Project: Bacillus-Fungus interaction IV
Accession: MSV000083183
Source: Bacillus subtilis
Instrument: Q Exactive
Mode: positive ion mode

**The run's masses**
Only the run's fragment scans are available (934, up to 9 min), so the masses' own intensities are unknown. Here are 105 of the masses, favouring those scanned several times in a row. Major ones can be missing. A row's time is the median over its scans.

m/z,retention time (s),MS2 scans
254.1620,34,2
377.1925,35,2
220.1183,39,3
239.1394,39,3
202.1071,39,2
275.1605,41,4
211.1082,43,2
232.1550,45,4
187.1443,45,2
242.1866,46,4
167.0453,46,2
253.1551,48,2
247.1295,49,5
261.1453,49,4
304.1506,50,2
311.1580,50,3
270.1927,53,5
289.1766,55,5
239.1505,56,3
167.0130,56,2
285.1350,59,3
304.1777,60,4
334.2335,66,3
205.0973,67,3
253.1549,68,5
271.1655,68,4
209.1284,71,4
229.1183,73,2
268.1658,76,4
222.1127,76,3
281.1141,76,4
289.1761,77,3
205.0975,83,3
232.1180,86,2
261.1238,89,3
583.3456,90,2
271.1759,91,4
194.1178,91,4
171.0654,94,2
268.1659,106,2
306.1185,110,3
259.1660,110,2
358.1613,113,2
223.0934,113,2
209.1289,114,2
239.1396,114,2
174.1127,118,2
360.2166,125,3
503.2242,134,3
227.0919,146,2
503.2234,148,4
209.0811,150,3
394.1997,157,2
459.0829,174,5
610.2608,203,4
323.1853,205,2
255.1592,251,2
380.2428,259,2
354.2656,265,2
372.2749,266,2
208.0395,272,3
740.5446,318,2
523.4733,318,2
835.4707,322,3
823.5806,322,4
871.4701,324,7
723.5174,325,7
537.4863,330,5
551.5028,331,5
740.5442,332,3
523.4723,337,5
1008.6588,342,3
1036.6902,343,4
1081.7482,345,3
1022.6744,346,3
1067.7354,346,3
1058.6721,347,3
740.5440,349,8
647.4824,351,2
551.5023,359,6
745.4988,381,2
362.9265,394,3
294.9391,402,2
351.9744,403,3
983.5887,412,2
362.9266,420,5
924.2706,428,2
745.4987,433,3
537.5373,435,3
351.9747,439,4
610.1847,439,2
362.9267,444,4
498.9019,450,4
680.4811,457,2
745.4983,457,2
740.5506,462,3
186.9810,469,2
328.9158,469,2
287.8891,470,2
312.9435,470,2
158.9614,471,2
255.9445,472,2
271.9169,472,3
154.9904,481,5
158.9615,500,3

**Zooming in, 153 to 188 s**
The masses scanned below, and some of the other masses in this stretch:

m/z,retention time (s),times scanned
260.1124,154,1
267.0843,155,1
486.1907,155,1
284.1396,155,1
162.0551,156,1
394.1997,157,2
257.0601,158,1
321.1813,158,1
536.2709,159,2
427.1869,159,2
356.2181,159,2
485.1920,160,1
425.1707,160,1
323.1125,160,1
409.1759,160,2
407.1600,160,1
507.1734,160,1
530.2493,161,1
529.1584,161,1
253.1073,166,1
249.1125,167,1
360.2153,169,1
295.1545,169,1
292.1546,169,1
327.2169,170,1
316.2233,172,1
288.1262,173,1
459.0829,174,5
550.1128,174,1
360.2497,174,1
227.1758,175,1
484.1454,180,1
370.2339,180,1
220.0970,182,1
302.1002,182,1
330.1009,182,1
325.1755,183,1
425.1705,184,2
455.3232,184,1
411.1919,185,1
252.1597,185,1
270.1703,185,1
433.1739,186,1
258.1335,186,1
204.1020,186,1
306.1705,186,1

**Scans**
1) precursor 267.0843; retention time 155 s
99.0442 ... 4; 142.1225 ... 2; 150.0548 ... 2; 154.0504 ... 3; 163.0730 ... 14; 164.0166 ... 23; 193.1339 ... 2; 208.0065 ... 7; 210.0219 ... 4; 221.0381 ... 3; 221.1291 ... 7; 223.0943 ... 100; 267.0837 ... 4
Likely formula C11H16O6 ([M+Na]+, ion C11H16NaO6+). Confidence 0.86.
Assigned peaks: m/z 163.0730 C8H12NaO2+ (C3H4O4 lost); m/z 223.0943 C10H16NaO4+ (CO2 lost); m/z 267.0837 precursor

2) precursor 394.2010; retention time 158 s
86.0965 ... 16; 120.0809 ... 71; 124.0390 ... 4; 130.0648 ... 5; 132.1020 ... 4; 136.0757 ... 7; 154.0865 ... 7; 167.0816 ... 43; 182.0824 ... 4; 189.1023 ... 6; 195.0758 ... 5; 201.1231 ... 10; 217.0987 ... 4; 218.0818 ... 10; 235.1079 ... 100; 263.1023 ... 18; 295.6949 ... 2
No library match. No confident formula. Fragments with one fitting formula: 154.0865 C8H12NO2+, 130.0648 C9H8N+, 120.0809 C8H10N+, 86.0965 C5H12N+.

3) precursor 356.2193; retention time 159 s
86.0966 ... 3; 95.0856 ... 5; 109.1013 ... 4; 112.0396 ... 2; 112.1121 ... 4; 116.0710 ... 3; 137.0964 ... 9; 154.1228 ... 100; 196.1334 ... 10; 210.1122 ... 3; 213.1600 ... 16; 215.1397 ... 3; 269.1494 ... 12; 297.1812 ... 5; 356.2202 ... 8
Best ion formula, uncertain: C17H30N3O5+. Confidence 0.51.
Assigned peaks: m/z 95.0856 C7H11+; m/z 137.0964 C9H13O+; m/z 154.1228 C9H16NO+; m/z 196.1334 C11H18NO2+ (C6H12N2O3 lost); m/z 213.1600 C11H21N2O2+ (C6H9NO3 lost); m/z 269.1494 C13H21N2O4+ (C4H9NO lost); m/z 297.1812 C15H25N2O4+ (C2H5NO lost); m/z 356.2202 precursor

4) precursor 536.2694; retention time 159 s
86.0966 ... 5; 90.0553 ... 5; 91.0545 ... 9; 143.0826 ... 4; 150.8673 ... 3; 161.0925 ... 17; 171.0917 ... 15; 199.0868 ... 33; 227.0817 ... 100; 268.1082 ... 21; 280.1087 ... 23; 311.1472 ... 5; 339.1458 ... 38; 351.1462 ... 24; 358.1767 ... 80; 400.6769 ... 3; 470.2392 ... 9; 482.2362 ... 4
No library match. No confident formula. Fragments with one fitting formula: 171.0917 C11H11N2+, 161.0925 C6H13N2O3+, 91.0545 C7H7+.

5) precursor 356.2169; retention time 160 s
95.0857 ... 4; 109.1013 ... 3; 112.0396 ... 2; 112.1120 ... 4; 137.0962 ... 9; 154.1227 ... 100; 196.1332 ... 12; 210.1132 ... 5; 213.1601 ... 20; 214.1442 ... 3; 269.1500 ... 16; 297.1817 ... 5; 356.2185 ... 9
Best ion formula, uncertain: C17H30N3O5+. Confidence 0.51.
Assigned peaks: m/z 95.0857 C7H11+; m/z 137.0962 C9H13O+; m/z 154.1227 C9H16NO+; m/z 196.1332 C11H18NO2+ (C6H12N2O3 lost); m/z 210.1132 C11H16NO3+ (C6H14N2O2 lost); m/z 213.1601 C11H21N2O2+ (C6H9NO3 lost); m/z 269.1500 C13H21N2O4+ (C4H9NO lost); m/z 297.1817 C15H25N2O4+ (C2H5NO lost); m/z 356.2185 precursor

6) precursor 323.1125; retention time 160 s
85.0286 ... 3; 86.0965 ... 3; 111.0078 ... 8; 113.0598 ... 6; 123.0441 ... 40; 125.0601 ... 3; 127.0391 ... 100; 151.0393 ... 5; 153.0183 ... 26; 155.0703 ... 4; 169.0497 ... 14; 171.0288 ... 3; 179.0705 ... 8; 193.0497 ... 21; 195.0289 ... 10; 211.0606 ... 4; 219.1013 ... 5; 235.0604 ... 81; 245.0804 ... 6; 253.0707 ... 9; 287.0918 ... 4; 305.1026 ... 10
Ion formula C16H19O7+; adduct and structure open. Confidence 0.94.
Assigned peaks: m/z 111.0078 C5H3O3+; m/z 113.0598 C6H9O2+; m/z 123.0441 C7H7O2+; m/z 127.0391 C6H7O3+ (C10H12O4 lost); m/z 151.0393 C8H7O3+ (C8H12O4 lost); m/z 153.0183 C7H5O4+ (C9H14O3 lost); m/z 169.0497 C8H9O4+ (C8H10O3 lost); m/z 179.0705 C10H11O3+ (C6H8O4 lost); m/z 193.0497 C10H9O4+ (C6H10O3 lost); m/z 195.0289 C9H7O5+ (C7H12O2 lost); m/z 211.0606 C10H11O5+ (C6H8O2 lost); m/z 219.1013 C13H15O3+ (C3H4O4 lost); m/z 235.0604 C12H11O5+ (C4H8O2 lost); m/z 245.0804 C14H13O4+ (C2H6O3 lost); m/z 253.0707 C12H13O6+ (C4H6O lost); m/z 287.0918 C16H15O5+ (2 H2O lost); m/z 305.1026 C16H17O6+ (H2O lost)

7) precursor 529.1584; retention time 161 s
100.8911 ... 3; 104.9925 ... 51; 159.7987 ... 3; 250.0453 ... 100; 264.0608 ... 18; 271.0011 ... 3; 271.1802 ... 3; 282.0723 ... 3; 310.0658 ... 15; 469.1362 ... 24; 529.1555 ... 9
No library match. Formula candidates: C27H26N2NaO8+ 0.10. Neutral losses: C2H4O2 to 469.1362.

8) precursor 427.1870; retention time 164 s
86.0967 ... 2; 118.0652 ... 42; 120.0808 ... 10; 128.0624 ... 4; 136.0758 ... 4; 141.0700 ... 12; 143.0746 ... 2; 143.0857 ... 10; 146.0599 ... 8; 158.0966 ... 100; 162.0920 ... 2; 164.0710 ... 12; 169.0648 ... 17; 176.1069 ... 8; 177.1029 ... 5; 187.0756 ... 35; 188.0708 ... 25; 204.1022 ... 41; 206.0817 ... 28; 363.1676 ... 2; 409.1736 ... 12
Likely formula C23H26N2O6 ([M+H]+, ion C23H27N2O6+). Confidence 0.94. Likely class: Carboxylic acids and derivatives.
Assigned peaks: m/z 118.0652 C8H8N+; m/z 120.0808 C8H10N+; m/z 136.0758 C8H10NO+; m/z 141.0700 C11H9+; m/z 143.0857 C11H11+; m/z 146.0599 C9H8NO+; m/z 158.0966 C11H12N+; m/z 164.0710 C9H10NO2+; m/z 169.0648 C12H9O+; m/z 176.1069 C11H14NO+; m/z 177.1029 C10H13N2O+; m/z 187.0756 C12H11O2+; m/z 188.0708 C11H10NO2+; m/z 204.1022 C12H14NO2+; m/z 206.0817 C11H12NO3+

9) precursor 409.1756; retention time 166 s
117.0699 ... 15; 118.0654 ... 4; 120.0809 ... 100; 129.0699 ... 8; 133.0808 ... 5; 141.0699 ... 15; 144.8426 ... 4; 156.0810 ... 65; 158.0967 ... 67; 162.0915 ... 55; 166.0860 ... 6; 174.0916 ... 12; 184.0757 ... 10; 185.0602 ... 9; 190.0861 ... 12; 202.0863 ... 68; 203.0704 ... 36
Appears at about the same time as scan 8, and the two masses fit one molecule, C23H26N2O6, as [M+H]+ there and [M+H-H2O]+ here. The ion is then C23H25N2O5+.
Assigned peaks: m/z 117.0699 C9H9+; m/z 118.0654 C8H8N+; m/z 120.0809 C8H10N+; m/z 129.0699 C10H9+; m/z 141.0699 C11H9+; m/z 156.0810 C11H10N+; m/z 158.0967 C11H12N+; m/z 162.0915 C10H12NO+; m/z 166.0860 C9H12NO2+; m/z 174.0916 C11H12NO+; m/z 184.0757 C12H10NO+; m/z 185.0602 C12H9O2+; m/z 190.0861 C11H12NO2+; m/z 202.0863 C12H12NO2+; m/z 203.0704 C12H11O3+

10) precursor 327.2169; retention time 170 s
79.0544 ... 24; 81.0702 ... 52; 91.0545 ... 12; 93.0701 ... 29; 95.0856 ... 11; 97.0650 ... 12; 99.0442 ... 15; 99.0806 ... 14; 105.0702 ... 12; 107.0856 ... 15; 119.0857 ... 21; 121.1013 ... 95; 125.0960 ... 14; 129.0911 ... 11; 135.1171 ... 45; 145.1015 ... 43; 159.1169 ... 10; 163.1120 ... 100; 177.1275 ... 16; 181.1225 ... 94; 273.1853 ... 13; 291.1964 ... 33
A weak lead: FA 18:3;O3, C18H30O5, [M+H]+. Confidence 0.67.
Assigned peaks: m/z 79.0544 C6H7+; m/z 81.0702 C6H9+; m/z 91.0545 C7H7+; m/z 93.0701 C7H9+; m/z 95.0856 C7H11+; m/z 97.0650 C6H9O+; m/z 99.0442 C5H7O2+; m/z 99.0806 C6H11O+; m/z 105.0702 C8H9+; m/z 107.0856 C8H11+; m/z 119.0857 C9H11+; m/z 121.1013 C9H13+; m/z 125.0960 C8H13O+; m/z 129.0911 C7H13O2+ (C11H18O3 lost); m/z 135.1171 C10H15+ (C8H16O5 lost); m/z 145.1015 C11H13+; m/z 159.1169 C12H15+; m/z 163.1120 C11H15O+ (C7H16O4 lost); m/z 177.1275 C12H17O+ (C6H14O4 lost); m/z 181.1225 C11H17O2+ (C7H14O3 lost); m/z 273.1853 C18H25O2+ (3 H2O lost); m/z 291.1964 C18H27O3+ (2 H2O lost)

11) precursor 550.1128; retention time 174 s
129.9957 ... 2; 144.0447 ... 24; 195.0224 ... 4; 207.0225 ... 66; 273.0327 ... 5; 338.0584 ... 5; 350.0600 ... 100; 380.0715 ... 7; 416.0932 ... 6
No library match. Formula candidates: C31H20NO9+ 0.39.

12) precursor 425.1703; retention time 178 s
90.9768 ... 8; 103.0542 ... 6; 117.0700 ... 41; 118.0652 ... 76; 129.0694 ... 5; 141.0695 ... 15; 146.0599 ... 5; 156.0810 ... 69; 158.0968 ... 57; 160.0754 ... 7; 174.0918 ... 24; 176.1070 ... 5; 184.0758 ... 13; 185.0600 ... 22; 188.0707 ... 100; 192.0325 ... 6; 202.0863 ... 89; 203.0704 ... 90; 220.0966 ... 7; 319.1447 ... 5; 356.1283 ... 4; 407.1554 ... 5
Likely formula C23H24N2O6 ([M+H]+, ion C23H25N2O6+). Confidence 0.74. Likely class: Carboxylic acids and derivatives.
Assigned peaks: m/z 103.0542 C8H7+; m/z 117.0700 C9H9+; m/z 118.0652 C8H8N+; m/z 129.0694 C10H9+; m/z 141.0695 C11H9+; m/z 146.0599 C9H8NO+; m/z 156.0810 C11H10N+; m/z 158.0968 C11H12N+; m/z 160.0754 C10H10NO+; m/z 174.0918 C11H12NO+; m/z 176.1070 C11H14NO+; m/z 184.0758 C12H10NO+; m/z 185.0600 C12H9O2+; m/z 188.0707 C11H10NO2+; m/z 202.0863 C12H12NO2+; m/z 203.0704 C12H11O3+; m/z 220.0966 C12H14NO3+; m/z 319.1447 C20H19N2O2+ (C3H6O4 lost)

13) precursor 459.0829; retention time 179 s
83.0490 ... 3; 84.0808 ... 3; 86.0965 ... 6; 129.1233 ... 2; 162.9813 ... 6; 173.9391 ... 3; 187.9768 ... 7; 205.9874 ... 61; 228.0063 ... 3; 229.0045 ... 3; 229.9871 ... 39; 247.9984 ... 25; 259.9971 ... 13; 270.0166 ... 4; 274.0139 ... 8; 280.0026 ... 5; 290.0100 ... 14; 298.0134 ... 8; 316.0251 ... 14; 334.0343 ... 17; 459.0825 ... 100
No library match. Formula candidates: C16H19N4O10S+ 0.10. Fragments with one fitting formula: 86.0965 C5H12N+.

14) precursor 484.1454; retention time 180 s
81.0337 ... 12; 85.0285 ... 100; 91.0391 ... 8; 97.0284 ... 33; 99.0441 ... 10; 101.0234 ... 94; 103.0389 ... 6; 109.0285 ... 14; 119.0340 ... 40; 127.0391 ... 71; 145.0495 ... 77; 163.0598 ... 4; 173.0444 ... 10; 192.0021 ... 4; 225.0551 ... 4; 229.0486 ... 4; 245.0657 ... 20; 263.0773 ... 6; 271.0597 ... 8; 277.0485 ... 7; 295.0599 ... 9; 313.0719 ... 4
Likely formula C21H22O12 ([M+NH4]+, ion C21H26NO12+). Confidence 0.99.
Assigned peaks: m/z 81.0337 C5H5O+; m/z 85.0285 C4H5O2+; m/z 91.0391 C3H7O3+; m/z 97.0284 C5H5O2+; m/z 99.0441 C5H7O2+; m/z 101.0234 C4H5O3+; m/z 103.0389 C4H7O3+; m/z 109.0285 C6H5O2+; m/z 119.0340 C4H7O4+; m/z 127.0391 C6H7O3+; m/z 145.0495 C6H9O4+; m/z 173.0444 C7H9O5+; m/z 225.0551 C14H9O3+; m/z 229.0486 C13H9O4+; m/z 245.0657 C10H13O7+; m/z 263.0773 C10H15O8+; m/z 271.0597 C15H11O5+

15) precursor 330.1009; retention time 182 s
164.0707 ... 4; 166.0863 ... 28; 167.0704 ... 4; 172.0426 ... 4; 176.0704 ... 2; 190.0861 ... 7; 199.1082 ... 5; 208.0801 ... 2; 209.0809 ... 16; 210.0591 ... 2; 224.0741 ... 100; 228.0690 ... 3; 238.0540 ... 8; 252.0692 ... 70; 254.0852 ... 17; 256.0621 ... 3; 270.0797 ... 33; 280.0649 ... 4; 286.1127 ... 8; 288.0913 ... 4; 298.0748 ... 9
Likely formula C14H19NO6S ([M+H]+, ion C14H20NO6S+). Confidence 0.93. Likely class: Carboxylic acids and derivatives.
Assigned peaks: m/z 166.0863 C9H12NO2+ (C5H8O4S lost); m/z 167.0704 C9H11O3+ (C5H9NO3S lost); m/z 172.0426 C7H10NO2S+ (C7H10O4 lost); m/z 190.0861 C11H12NO2+ (C3H8O4S lost); m/z 209.0809 C11H13O4+ (C3H7NO2S lost); m/z 224.0741 C11H14NO2S+ (C3H6O4 lost); m/z 238.0540 C11H12NO3S+ (C3H8O3 lost); m/z 252.0692 C12H14NO3S+ (C2H6O3 lost); m/z 254.0852 C12H16NO3S+ (C2H4O3 lost); m/z 270.0797 C12H16NO4S+ (C2H4O2 lost); m/z 280.0649 C13H14NO4S+; m/z 298.0748 C13H16NO5S+ (CH4O lost)

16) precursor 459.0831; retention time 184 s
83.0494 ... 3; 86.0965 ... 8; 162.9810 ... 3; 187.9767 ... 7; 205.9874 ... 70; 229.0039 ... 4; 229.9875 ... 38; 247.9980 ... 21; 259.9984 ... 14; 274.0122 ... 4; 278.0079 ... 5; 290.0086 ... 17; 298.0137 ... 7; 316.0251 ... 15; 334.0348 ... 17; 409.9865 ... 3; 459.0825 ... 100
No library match. Formula candidates: C19H20N2NaO8S+ 0.20. Fragments with one fitting formula: 86.0965 C5H12N+.

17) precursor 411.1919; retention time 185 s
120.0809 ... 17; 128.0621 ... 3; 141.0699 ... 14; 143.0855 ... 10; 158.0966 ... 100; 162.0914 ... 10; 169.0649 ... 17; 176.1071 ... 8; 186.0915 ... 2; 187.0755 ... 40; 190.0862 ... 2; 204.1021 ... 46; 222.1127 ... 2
Likely formula C23H26N2O5 ([M+H]+, ion C23H27N2O5+). Confidence 0.97. Likely class: Carboxylic acids and derivatives.
Assigned peaks: m/z 120.0809 C8H10N+; m/z 141.0699 C11H9+; m/z 143.0855 C11H11+; m/z 158.0966 C11H12N+; m/z 162.0914 C10H12NO+; m/z 169.0649 C12H9O+; m/z 176.1071 C11H14NO+; m/z 187.0755 C12H11O2+; m/z 204.1021 C12H14NO2+

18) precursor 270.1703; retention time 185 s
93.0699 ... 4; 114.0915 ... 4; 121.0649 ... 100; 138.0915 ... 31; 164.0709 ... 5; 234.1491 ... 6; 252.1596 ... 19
Likely formula C14H23NO4 ([M+H]+, ion C14H24NO4+). Confidence 0.80.
Assigned peaks: m/z 93.0699 C7H9+ (C7H15NO4 lost); m/z 121.0649 C8H9O+ (C6H15NO3 lost); m/z 138.0915 C8H12NO+ (C6H12O3 lost); m/z 234.1491 C14H20NO2+ (2 H2O lost); m/z 252.1596 C14H22NO3+ (H2O lost)

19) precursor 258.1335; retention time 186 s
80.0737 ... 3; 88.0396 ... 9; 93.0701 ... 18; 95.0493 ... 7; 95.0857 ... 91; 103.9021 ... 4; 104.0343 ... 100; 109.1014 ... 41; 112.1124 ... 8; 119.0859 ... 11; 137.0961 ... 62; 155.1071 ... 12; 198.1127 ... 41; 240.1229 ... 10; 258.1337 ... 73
Likely formula C12H19NO5 ([M+H]+, ion C12H20NO5+). Confidence 0.87.
Assigned peaks: m/z 88.0396 C3H6NO2+ (C9H14O3 lost); m/z 93.0701 C7H9+ (C5H11NO5 lost); m/z 95.0493 C6H7O+ (C6H13NO4 lost); m/z 95.0857 C7H11+ (C5H9NO5 lost); m/z 104.0343 C3H6NO3+ (C9H14O2 lost); m/z 109.1014 C8H13+ (C4H7NO5 lost); m/z 112.1124 C7H14N+ (C5H6O5 lost); m/z 119.0859 C9H11+ (C3H9NO5 lost); m/z 137.0961 C9H13O+ (C3H7NO4 lost); m/z 155.1071 C9H15O2+ (C3H5NO3 lost); m/z 198.1127 C10H16NO3+ (C2H4O2 lost); m/z 240.1229 C12H18NO4+ (H2O lost); m/z 258.1337 precursor

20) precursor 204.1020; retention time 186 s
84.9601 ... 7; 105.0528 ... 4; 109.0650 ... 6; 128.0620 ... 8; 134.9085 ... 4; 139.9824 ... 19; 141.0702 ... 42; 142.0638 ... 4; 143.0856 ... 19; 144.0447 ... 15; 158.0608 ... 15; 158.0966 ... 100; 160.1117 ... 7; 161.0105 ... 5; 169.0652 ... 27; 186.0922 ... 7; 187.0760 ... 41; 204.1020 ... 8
Ion formula C12H14NO2+; adduct and structure open. Confidence 1.00.
Assigned peaks: m/z 109.0650 C7H9O+ (C5H5NO lost); m/z 141.0702 C11H9+ (CH5NO2 lost); m/z 143.0856 C11H11+ (CH3NO2 lost); m/z 144.0447 C9H6NO+ (C3H8O lost); m/z 158.0608 C10H8NO+ (C2H6O lost); m/z 158.0966 C11H12N+ (CH2O2 lost); m/z 160.1117 C11H14N+ (CO2 lost); m/z 169.0652 C12H9O+ (H2O + NH3 lost); m/z 186.0922 C12H12NO+ (H2O lost); m/z 187.0760 C12H11O2+ (NH3 lost); m/z 204.1020 precursor

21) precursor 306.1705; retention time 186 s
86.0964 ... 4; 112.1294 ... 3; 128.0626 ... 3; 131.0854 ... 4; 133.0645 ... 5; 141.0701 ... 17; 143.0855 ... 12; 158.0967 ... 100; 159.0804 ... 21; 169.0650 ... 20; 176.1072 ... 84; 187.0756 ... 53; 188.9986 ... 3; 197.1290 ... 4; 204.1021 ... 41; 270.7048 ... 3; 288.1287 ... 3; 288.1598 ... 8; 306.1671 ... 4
Likely formula C17H23NO4 ([M+H]+, ion C17H24NO4+). Confidence 0.95.
Assigned peaks: m/z 86.0964 C5H12N+; m/z 131.0854 C10H11+ (C7H13NO4 lost); m/z 133.0645 C9H9O+ (C8H15NO3 lost); m/z 141.0701 C11H9+ (C6H15NO4 lost); m/z 143.0855 C11H11+ (C6H13NO4 lost); m/z 158.0967 C11H12N+ (C6H12O4 lost); m/z 159.0804 C11H11O+ (C6H13NO3 lost); m/z 176.1072 C11H14NO+ (C6H10O3 lost); m/z 187.0756 C12H11O2+ (C5H13NO2 lost); m/z 204.1021 C12H14NO2+ (C5H10O2 lost); m/z 288.1598 C17H22NO3+ (H2O lost); m/z 306.1671 precursor

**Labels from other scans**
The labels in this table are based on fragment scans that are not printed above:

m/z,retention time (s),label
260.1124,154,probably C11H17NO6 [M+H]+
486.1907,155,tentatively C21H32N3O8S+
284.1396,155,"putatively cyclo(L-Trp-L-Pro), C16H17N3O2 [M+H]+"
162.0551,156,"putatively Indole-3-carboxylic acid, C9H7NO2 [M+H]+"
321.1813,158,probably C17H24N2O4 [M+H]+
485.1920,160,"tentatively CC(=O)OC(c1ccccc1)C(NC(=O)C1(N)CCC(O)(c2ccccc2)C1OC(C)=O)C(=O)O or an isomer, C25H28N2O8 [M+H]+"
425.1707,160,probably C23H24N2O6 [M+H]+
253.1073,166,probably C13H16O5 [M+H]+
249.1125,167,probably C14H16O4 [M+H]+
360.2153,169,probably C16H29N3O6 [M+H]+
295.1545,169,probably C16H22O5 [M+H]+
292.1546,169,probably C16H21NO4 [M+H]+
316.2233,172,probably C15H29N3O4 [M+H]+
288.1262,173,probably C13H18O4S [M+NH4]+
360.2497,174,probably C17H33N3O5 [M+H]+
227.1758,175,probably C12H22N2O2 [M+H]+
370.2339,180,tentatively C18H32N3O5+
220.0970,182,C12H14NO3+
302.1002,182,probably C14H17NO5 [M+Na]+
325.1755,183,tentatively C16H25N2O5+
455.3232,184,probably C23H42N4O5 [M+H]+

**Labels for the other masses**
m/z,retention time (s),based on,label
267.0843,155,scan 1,probably C11H16O6 [M+Na]+
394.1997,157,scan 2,no label
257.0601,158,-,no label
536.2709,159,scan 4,no label
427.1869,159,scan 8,probably C23H26N2O6 [M+H]+
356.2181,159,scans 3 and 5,tentatively C17H30N3O5+
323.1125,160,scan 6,C16H19O7+
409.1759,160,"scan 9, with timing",probably [M+H-H2O]+ of the molecule that gives 427.1869 (C23H26N2O6)
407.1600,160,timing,probably [M+H-H2O]+ of the molecule that gives 425.1707 (C23H24N2O6)
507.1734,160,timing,probably [M+Na]+ of the molecule that gives 485.1920 (C25H28N2O8)
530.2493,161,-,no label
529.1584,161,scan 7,no label
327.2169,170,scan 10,"tentatively FA 18:3;O3, C18H30O5 [M+H]+"
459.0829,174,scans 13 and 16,no label
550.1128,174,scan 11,no label
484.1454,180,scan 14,probably C21H22O12 [M+NH4]+
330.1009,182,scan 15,probably C14H19NO6S [M+H]+
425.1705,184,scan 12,probably C23H24N2O6 [M+H]+
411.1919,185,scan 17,probably C23H26N2O5 [M+H]+
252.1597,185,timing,probably [M+H-H2O]+ of the molecule that gives 270.1703 (C14H23NO4)
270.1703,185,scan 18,probably C14H23NO4 [M+H]+
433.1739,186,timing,probably [M+Na]+ of the molecule that gives 411.1919 (C23H26N2O5)
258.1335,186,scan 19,probably C12H19NO5 [M+H]+
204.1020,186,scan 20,C12H14NO2+
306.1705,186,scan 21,probably C17H23NO4 [M+H]+

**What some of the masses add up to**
- At 159 s, 2 masses probably come from one molecule, C23H26N2O6: 427.1869 [M+H]+ and 409.1759 [M+H-H2O]+.
- At 160 s, 2 masses probably come from one molecule, tentatively CC(=O)OC(c1ccccc1)C(NC(=O)C1(N)CCC(O)(c2ccccc2)C1OC(C)=O)C(=O)O or an isomer (C25H28N2O8): 485.1920 [M+H]+ and 507.1734 [M+Na]+.
- At 160 s, 2 masses probably come from one molecule, C23H24N2O6: 425.1707 [M+H]+ and 407.1600 [M+H-H2O]+.
- At 185 s, 2 masses probably come from one molecule, C23H26N2O5: 411.1919 [M+H]+ and 433.1739 [M+Na]+.
- At 185 s, 2 masses probably come from one molecule, C14H23NO4: 270.1703 [M+H]+ and 252.1597 [M+H-H2O]+.